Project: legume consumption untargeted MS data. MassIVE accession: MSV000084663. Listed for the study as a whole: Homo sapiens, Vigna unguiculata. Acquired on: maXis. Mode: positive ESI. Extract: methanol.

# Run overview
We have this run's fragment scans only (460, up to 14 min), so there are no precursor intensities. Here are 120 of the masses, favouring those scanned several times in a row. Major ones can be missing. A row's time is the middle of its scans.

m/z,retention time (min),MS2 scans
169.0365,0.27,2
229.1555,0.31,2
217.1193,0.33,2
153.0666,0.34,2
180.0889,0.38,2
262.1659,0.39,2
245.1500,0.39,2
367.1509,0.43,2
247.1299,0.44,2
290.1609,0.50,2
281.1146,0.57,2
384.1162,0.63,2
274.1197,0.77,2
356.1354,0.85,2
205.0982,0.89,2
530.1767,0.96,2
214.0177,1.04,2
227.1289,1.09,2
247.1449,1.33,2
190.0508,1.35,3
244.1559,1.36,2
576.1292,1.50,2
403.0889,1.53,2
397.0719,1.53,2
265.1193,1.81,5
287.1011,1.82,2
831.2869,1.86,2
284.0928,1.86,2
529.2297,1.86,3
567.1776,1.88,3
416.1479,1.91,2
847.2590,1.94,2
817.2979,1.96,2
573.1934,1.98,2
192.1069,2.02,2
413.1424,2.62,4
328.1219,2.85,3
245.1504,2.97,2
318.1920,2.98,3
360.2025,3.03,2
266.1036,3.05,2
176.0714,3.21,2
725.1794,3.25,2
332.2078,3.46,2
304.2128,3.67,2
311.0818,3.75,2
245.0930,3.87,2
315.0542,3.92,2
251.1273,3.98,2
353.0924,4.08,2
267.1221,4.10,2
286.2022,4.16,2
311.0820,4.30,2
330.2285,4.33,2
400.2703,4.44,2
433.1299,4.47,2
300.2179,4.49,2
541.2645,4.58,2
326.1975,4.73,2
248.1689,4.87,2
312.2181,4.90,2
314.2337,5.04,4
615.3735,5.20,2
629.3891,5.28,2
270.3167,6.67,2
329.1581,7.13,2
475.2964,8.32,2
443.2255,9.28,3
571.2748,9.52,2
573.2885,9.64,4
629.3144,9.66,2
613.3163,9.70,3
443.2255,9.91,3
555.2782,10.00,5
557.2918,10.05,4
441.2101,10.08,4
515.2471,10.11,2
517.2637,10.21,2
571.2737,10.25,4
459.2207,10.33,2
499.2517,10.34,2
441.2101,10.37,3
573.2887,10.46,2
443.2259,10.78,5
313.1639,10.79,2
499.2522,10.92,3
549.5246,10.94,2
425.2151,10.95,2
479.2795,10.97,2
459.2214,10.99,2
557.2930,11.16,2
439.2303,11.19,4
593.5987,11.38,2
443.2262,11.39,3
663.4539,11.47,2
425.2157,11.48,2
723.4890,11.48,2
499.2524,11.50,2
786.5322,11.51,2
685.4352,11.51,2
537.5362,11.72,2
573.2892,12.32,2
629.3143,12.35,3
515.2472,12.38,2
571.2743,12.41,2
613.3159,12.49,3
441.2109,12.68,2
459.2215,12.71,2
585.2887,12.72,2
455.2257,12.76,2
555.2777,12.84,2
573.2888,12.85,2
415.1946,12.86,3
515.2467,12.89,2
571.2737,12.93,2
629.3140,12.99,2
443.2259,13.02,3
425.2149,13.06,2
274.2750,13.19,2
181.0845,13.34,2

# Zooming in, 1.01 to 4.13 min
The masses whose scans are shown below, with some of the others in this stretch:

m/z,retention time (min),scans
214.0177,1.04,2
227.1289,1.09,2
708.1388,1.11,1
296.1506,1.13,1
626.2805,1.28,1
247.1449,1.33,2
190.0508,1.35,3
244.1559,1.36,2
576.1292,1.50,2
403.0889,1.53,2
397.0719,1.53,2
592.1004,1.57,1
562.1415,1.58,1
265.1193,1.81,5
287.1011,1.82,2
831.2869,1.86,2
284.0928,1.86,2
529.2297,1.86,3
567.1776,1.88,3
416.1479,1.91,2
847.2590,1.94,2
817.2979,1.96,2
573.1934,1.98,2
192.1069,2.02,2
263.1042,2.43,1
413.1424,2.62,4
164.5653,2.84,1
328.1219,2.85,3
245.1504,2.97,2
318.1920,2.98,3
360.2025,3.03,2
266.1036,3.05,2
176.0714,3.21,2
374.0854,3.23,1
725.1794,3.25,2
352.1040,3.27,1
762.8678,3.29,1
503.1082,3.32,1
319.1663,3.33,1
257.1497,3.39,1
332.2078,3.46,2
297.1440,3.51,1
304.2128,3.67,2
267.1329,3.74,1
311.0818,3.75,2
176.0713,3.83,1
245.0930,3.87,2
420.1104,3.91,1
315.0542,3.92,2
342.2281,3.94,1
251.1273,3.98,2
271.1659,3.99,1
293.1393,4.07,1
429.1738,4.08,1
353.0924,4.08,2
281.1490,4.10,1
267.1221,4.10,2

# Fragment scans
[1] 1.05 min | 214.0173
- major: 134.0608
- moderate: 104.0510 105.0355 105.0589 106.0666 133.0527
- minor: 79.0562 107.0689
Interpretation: Likely formula C8H7NO4S ([M+H]+, ion C8H8NO4S+). (p = 0.97).
Peak assignments: 104.0510: C7H6N+; 106.0666: C7H8N+; 133.0527: C8H7NO+•; 134.0608: C8H8NO+ loss of SO3

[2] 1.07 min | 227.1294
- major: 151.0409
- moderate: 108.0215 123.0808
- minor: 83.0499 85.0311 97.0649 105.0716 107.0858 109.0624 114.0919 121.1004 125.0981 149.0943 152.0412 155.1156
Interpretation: Tentative composition C12H19O4+. This spectrum alone may not be enough to confirm it. Much of the strong signal is not assigned to this ion.

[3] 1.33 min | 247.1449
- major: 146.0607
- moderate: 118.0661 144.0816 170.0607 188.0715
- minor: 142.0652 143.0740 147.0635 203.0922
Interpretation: The ion is C14H19N2O2+. (p = 1.00).
Peak assignments: 118.0661: C8H8N+; 142.0652: C10H8N+; 144.0816: C10H10N+; 146.0607: C9H8NO+; 170.0607: C11H8NO+; 188.0715: C11H10NO2+ loss of C3H9N

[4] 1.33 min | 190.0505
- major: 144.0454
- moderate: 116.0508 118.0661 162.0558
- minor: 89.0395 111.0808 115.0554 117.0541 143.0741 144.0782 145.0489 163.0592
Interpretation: C10H7NO3, [M+H]+: Kynurenic acid or an isomer (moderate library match). O=C(O)c1cc(O)c2ccccc2n1. (Organoheterocyclic compounds / Quinolines and derivatives).
Peak assignments: 89.0395: C7H5+; 116.0508: C8H6N+ loss of C2H2O3; 144.0454: C9H6NO+ loss of CH2O2; 162.0558: C9H8NO2+ loss of CO

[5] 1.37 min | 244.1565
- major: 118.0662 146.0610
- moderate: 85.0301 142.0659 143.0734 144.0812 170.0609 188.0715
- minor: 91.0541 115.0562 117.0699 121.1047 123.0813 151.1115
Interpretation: The ion is C12H22NO4+. (p = 0.94). Class: Fatty Acyls.
Peak assignments: 91.0541: C7H7+; 117.0699: C9H9+; 118.0662: C8H8N+; 142.0659: C10H8N+; 143.0734: C10H9N+•; 144.0812: C10H10N+; 146.0610: C9H8NO+

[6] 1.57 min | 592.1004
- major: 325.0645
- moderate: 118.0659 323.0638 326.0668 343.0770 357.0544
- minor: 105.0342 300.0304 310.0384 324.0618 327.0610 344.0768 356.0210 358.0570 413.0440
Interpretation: Tentative formulas, best first: C22H26NO16S+, score 0.30. By mass alone: 118.0659 C8H8N+.

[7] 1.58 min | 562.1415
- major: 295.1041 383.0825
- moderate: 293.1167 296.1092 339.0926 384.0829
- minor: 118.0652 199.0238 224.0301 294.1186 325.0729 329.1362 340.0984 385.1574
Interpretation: By mass alone: 118.0652 C8H8N+.

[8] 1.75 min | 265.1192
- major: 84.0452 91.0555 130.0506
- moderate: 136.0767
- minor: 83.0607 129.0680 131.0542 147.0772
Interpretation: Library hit: Phenylacetylglutamine; C13H16N2O4; [M+H]+; N=C(O)CCC(N=C(O)Cc1ccccc1)C(=O)O. A positional isomer or stereoisomer could give the same spectrum. Compound class: Organic acids and derivatives / Carboxylic acids and derivatives.
Peak assignments: 83.0607: C4H7N2+; 84.0452: C4H6NO+; 91.0555: C7H7+ benzyl/tropylium; 130.0506: C5H8NO3+ (*C(CCC(=N)O)C(=O)O); 136.0767: C8H10NO+ (*N=C(O)Cc1ccccc1); 147.0772: C5H11N2O3+

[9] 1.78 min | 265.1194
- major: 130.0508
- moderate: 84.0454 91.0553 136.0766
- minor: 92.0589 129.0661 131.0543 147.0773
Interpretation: C13H16N2O4, seen as [M+H]+. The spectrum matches Phenylacetylglutamine, N=C(O)CCC(N=C(O)Cc1ccccc1)C(=O)O (MSI level 2). Regioisomers cannot be ruled out by MS2. Belongs to Organic acids and derivatives > Carboxylic acids and derivatives.
Peak assignments: 84.0454: C4H6NO+; 91.0553: C7H7+ benzyl/tropylium; 129.0661: C5H9N2O2+; 130.0508: C5H8NO3+ (*C(CCC(=N)O)C(=O)O); 136.0766: C8H10NO+ (*N=C(O)Cc1ccccc1); 147.0773: C5H11N2O3+

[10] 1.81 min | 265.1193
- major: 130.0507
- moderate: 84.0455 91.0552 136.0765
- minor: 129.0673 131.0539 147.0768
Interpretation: Neutral formula C13H16N2O4 ([M+H]+); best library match Phenylacetylglutamine, SMILES N=C(O)CCC(N=C(O)Cc1ccccc1)C(=O)O.
Peak assignments: 84.0455: C4H6NO+; 91.0552: C7H7+ benzyl/tropylium; 129.0673: C5H9N2O2+; 130.0507: C5H8NO3+ (*C(CCC(=N)O)C(=O)O); 136.0765: C8H10NO+ (*N=C(O)Cc1ccccc1); 147.0768: C5H11N2O3+

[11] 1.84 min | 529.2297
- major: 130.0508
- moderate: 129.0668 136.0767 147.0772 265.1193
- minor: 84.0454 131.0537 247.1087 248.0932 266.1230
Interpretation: Elutes with scan 8, and the two masses fit one molecule, C13H16N2O4, as [M+H]+ there and [2M+H]+ here. That would make the ion C26H33N4O8+.
Peak assignments: 84.0454: C4H6NO+; 129.0668: C5H9N2O2+; 130.0508: C5H8NO3+; 136.0767: C8H10NO+; 147.0772: C5H11N2O3+; 247.1087: C13H15N2O3+; 248.0932: C13H14NO4+; 265.1193: C13H17N2O4+

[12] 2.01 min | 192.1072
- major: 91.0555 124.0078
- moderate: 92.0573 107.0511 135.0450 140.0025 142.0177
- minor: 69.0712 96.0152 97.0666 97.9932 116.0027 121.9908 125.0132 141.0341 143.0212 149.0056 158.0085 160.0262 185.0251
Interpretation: By mass alone: 69.0712 C5H9+.

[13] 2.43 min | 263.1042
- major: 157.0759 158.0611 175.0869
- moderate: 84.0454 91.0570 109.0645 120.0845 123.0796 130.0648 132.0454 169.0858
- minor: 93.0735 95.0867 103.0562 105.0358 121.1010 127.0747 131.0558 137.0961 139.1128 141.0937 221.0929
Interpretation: By mass alone: 139.1128 C9H15O+, 95.0867 C7H11+, 84.0454 C4H6NO+.

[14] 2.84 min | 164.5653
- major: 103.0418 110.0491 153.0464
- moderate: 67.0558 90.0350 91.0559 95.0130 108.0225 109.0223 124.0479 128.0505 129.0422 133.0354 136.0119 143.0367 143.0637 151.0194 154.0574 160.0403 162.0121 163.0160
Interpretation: Not annotated.

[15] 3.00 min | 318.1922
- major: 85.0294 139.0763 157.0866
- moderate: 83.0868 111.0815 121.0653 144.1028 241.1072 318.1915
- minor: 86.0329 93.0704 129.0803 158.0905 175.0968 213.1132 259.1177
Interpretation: Lipid: CAR 8:1;O2 (C15H27NO6, [M+H]+). The places of the oxygens and of any double bond are not determined.
Peak assignments: 83.0868: C6H11+; 85.0294: C4H5O2+; 93.0704: C7H9+; 111.0815: C7H11O+; 121.0653: C8H9O+; 139.0763: C8H11O2+; 144.1028: C7H14NO2+; 157.0866: C8H13O3+; 175.0968: C8H15O4+; 213.1132: C11H17O4+; 241.1072: C12H17O5+; 259.1177: C12H19O6+ loss of C3H9N; 318.1915: C15H28NO6+ precursor

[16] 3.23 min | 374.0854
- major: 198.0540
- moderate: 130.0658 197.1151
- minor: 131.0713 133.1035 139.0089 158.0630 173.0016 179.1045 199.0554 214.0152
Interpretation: Tentative composition C16H17NNaO8+. May be an in-source fragment. (p = 0.86).
Peak assignments: 130.0658: C9H8N+; 131.0713: C6H11O3+; 198.0540: C10H9NNaO2+

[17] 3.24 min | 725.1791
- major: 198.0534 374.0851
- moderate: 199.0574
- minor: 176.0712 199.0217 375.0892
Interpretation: Tentative composition C32H34N2NaO16+. (p = 0.84).
Peak assignments: 176.0712: C10H10NO2+; 198.0534: C10H9NNaO2+

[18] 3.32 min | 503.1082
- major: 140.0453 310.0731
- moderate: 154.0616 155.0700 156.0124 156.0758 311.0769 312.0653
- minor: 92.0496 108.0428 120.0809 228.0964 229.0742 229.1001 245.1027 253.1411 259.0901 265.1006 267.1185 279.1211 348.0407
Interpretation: By mass alone: 154.0616 C6H8N3O2+, 120.0809 C8H10N+, 92.0496 C6H6N+.

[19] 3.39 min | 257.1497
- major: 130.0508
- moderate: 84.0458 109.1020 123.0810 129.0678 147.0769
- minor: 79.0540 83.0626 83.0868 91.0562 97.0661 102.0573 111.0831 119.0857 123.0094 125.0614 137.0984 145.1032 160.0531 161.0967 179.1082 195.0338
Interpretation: Likely formula C12H20N2O4 ([M+H]+, ion C12H21N2O4+). (p = 0.87). Class: Carboxylic acids and derivatives.
Peak assignments: 79.0540: C6H7+; 83.0868: C6H11+; 84.0458: C4H6NO+; 97.0661: C6H9O+; 109.1020: C8H13+; 119.0857: C9H11+; 125.0614: C7H9O2+; 130.0508: C5H8NO3+; 147.0769: C5H11N2O3+; 161.0967: C11H13O+; 179.1082: C11H15O2+ loss of CH6N2O2
Structure candidates for C12H20N2O4 [M+H]+, most likely first: 11% 5-amino-2-(3-methylidenehexanoylamino)-5-oxopentanoic acid, C=C(CCC)CC(=O)NC(CCC(N)=O)C(=O)O; 5% CC=CCCCC(=O)NC(CCC(N)=O)C(=O)O (in silico); 84% something else

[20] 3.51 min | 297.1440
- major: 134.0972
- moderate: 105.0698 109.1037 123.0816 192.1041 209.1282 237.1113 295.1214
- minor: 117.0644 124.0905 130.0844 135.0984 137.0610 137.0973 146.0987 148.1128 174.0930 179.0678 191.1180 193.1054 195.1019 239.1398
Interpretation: By mass alone: 148.1128 C10H14N+, 137.0973 C9H13O+, 134.0972 C9H12N+, 105.0698 C8H9+.

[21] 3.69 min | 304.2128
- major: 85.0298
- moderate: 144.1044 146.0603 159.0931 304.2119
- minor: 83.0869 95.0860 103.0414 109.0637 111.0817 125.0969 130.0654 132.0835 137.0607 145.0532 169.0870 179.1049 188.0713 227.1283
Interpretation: A weak lead: CAR 8:0;O, C15H29NO5, [M+H]+. (p = 0.70).
Peak assignments: 83.0869: C6H11+; 85.0298: C4H5O2+; 95.0860: C7H11+; 111.0817: C7H11O+; 125.0969: C8H13O+; 130.0654: C9H8N+; 146.0603: C9H8NO+; 227.1283: C12H19O4+; 304.2119: C15H30NO5+ precursor

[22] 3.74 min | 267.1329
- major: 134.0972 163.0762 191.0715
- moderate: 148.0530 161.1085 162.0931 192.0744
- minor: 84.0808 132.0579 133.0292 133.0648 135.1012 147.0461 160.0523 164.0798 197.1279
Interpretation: By mass alone: 134.0972 C9H12N+.

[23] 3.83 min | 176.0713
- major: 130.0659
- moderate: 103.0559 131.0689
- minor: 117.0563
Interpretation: Tentative composition C10H10NO2+. This spectrum alone may not be enough to confirm it. (p = 0.71).
Peak assignments: 130.0659: C9H8N+ loss of CH2O2
Structure candidates for C10H9NO2 [M+H]+, most likely first: 45% Indole-3-acetic acid, O=C(O)Cc1c[nH]c2ccccc12; 55% something else

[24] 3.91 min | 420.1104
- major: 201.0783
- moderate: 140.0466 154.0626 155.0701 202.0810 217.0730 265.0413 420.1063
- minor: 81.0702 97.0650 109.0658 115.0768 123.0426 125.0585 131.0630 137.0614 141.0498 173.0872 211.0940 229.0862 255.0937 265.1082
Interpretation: Likely formula C16H17N7O5S ([M+H]+, ion C16H18N7O5S+). (p = 0.71).
Peak assignments: 81.0702: C6H9+; 97.0650: C6H9O+; 109.0658: C7H9O+; 115.0768: C6H11O2+; 140.0466: C5H6N3O2+; 154.0626: C6H8N3O2+; 155.0701: C6H9N3O2+•; 173.0872: C6H13N4S+; 211.0940: C7H11N6O2+; 265.0413: C10H9N4O3S+; 420.1063: C16H18N7O5S+ precursor
Structure candidates for C16H17N7O5S [M+H]+, most likely first: 39% COc1ncnc(NS(=O)(=O)c2ccc(NC(=O)c3[nH]cnc3N)cc2)c1OC; 6% COc1cc(NS(=O)(=O)c2ccc(N=Nc3c(C)[nH][nH]c3=O)cc2)nc(OC)n1; 55% something else

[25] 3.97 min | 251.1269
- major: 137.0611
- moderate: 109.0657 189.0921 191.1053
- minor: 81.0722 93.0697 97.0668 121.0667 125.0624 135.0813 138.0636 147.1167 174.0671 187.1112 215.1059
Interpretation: Losses from the precursor: C2H4O2 to 191.1053. By mass alone: 109.0657 C7H9O+.

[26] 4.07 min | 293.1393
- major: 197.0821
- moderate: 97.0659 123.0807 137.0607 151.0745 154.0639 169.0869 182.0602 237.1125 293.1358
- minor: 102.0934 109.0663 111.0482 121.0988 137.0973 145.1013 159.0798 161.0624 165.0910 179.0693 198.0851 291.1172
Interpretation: Tentative composition C16H21O5+. (p = 0.88).
Peak assignments: 97.0659: C6H9O+; 109.0663: C7H9O+; 137.0973: C9H13O+; 145.1013: C11H13+; 154.0639: C8H10O3+•; 165.0910: C10H13O2+; 169.0869: C9H13O3+; 197.0821: C10H13O4+ loss of C6H8O; 237.1125: C13H17O4+ loss of C3H4O
Structure candidates for C16H20O5 [M+H]+, most likely first: 29% (2-oxocyclohexyl) 3,5-dimethoxy-4-methylbenzoate, COc1cc(C(=O)OC2CCCCC2=O)cc(OC)c1C; 14% COc1ccc(C(=O)COC(=O)C2CCCC2)c(OC)c1; 57% something else

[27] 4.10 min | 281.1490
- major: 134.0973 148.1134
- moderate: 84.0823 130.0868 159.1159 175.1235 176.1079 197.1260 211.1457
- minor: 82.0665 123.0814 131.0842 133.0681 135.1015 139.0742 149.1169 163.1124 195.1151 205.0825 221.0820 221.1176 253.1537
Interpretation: Likely formula C14H20N2O4 ([M+H]+, ion C14H21N2O4+). (p = 0.79).
Peak assignments: 82.0665: C5H8N+; 130.0868: C6H12NO2+; 134.0973: C9H12N+; 148.1134: C10H14N+; 163.1124: C11H15O+; 175.1235: C11H15N2+; 176.1079: C11H14NO+; 211.1457: C11H19N2O2+ loss of C3H2O2; 221.0820: C12H13O4+ loss of C2H8N2; 221.1176: C13H17O3+ loss of CH4N2O
Structure candidates for C14H20N2O4 [M+H]+, most likely first: 17% CC(=O)NC(CCCCn1c(C)ccc1C=O)C(=O)O (in silico); 83% something else

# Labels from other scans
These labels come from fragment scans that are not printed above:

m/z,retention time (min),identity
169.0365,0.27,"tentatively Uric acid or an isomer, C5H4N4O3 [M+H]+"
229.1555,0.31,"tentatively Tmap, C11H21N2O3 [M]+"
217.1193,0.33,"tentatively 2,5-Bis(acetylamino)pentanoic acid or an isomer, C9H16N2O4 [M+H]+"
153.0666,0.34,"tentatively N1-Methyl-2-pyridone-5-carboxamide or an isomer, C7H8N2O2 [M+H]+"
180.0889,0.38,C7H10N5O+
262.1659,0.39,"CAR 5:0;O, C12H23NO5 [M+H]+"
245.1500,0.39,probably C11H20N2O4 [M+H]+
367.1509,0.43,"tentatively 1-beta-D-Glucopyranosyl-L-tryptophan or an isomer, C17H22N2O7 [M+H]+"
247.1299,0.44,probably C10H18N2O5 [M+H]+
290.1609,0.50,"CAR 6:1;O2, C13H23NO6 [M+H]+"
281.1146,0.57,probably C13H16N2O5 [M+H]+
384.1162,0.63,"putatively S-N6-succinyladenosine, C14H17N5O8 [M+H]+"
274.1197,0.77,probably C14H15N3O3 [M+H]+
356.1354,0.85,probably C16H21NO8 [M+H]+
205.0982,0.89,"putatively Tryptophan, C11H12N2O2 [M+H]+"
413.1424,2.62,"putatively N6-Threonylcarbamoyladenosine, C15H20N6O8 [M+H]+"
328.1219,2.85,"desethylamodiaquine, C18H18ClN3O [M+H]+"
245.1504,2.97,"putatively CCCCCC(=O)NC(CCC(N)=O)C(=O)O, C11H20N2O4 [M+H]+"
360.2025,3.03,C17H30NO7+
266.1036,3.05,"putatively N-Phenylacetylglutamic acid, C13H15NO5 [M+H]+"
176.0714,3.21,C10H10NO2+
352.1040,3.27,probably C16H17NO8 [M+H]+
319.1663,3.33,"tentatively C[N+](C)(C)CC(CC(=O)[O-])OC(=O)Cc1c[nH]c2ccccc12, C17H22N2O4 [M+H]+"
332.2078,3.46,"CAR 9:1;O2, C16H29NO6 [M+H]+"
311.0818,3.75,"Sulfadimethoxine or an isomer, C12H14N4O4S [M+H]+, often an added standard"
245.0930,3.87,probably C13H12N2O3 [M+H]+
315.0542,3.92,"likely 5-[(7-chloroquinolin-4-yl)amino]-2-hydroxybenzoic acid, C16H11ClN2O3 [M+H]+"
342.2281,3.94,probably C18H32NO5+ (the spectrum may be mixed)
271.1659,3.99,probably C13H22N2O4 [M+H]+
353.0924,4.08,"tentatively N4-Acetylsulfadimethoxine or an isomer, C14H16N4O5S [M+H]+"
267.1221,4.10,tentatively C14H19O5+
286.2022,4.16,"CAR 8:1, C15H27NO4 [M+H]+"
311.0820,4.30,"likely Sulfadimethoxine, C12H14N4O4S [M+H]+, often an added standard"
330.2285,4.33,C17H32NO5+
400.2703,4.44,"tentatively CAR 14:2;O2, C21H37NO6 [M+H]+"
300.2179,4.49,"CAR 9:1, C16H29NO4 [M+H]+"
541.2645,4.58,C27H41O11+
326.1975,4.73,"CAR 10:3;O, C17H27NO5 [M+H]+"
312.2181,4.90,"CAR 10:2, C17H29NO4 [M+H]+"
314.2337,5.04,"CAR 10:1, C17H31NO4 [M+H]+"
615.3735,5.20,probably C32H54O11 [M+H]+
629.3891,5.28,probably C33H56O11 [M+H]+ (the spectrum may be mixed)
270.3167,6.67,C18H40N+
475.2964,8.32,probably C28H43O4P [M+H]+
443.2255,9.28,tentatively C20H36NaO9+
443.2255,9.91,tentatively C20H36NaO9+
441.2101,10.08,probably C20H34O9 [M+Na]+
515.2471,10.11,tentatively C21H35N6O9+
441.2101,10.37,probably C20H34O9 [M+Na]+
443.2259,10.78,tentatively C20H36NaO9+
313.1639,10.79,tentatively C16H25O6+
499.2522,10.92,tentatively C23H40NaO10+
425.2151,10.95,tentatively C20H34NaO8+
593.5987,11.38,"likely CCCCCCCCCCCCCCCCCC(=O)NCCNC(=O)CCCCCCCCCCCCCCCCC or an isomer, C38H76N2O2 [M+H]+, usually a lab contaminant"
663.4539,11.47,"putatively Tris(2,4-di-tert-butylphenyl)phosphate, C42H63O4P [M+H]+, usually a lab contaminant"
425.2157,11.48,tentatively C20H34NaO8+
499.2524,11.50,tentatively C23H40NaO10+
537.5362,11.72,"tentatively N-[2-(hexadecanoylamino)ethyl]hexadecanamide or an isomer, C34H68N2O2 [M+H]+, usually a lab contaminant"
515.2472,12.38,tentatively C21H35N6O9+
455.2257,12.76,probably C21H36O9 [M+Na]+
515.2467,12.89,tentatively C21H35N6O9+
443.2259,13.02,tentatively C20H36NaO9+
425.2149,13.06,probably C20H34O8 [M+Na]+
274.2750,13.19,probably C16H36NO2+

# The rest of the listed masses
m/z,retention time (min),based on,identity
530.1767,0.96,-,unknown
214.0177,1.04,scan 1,probably C8H7NO4S [M+H]+
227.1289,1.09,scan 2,tentatively C12H19O4+ (the spectrum may be mixed)
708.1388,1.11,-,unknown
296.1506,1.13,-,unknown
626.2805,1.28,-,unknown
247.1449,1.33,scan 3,C14H19N2O2+
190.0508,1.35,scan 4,"tentatively Kynurenic acid or an isomer, C10H7NO3 [M+H]+"
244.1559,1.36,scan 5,C12H22NO4+
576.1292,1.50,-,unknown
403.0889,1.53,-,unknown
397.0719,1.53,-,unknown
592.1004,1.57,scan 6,unknown
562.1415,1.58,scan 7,unknown
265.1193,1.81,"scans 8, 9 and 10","putatively Phenylacetylglutamine, C13H16N2O4 [M+H]+"
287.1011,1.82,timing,probably [M+Na]+ of the molecule that gives 265.1193 (putatively Phenylacetylglutamine)
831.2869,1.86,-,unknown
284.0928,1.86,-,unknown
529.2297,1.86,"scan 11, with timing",probably [2M+H]+ of the molecule that gives 265.1193 (putatively Phenylacetylglutamine)
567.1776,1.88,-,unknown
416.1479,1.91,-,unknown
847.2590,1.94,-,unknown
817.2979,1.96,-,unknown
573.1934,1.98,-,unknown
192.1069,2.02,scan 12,unknown
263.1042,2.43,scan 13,unknown
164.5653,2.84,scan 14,unknown
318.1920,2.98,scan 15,"CAR 8:1;O2, C15H27NO6 [M+H]+"
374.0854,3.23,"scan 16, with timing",probably [M+Na]+ of the molecule that gives 352.1040 (C16H17NO8)
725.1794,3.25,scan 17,tentatively C32H34N2NaO16+
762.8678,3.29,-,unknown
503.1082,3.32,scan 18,unknown
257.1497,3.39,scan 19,probably C12H20N2O4 [M+H]+
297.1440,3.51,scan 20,unknown
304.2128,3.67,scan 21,"tentatively CAR 8:0;O, C15H29NO5 [M+H]+"
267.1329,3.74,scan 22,unknown
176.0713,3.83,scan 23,tentatively C10H10NO2+
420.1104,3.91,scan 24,probably C16H17N7O5S [M+H]+
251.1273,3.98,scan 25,unknown
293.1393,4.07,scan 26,tentatively C16H21O5+
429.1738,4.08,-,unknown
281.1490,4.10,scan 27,probably C14H20N2O4 [M+H]+
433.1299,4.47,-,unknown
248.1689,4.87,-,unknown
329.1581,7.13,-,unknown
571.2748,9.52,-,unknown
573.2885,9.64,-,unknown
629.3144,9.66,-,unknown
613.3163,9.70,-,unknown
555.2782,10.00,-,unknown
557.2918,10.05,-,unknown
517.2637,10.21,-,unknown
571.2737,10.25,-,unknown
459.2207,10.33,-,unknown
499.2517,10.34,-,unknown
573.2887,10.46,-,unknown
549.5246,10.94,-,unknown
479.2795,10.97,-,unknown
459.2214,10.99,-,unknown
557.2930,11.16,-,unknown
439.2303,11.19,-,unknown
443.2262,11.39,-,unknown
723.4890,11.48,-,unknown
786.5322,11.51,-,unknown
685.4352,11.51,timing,"probably [M+Na]+ of the molecule that gives 663.4539 (putatively Tris(2,4-di-tert-butylphenyl)phosphate), usually a lab contaminant"
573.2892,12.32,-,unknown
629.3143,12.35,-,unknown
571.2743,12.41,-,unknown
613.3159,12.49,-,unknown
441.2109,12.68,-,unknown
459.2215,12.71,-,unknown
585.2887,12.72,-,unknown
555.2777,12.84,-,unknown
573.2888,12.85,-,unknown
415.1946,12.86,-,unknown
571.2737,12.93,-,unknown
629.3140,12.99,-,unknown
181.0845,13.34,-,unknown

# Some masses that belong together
- At 1.81 min, 3 masses probably come from one molecule, putatively Phenylacetylglutamine (C13H16N2O4): 265.1193 [M+H]+, 287.1011 [M+Na]+ and 529.2297 [2M+H]+.
- At 3.27 min, 2 masses probably come from one molecule, C16H17NO8: 352.1040 [M+H]+ and 374.0854 [M+Na]+.
- At 11.47 min, 2 masses probably come from one molecule, putatively Tris(2,4-di-tert-butylphenyl)phosphate (C42H63O4P), usually a lab contaminant: 663.4539 [M+H]+ and 685.4352 [M+Na]+.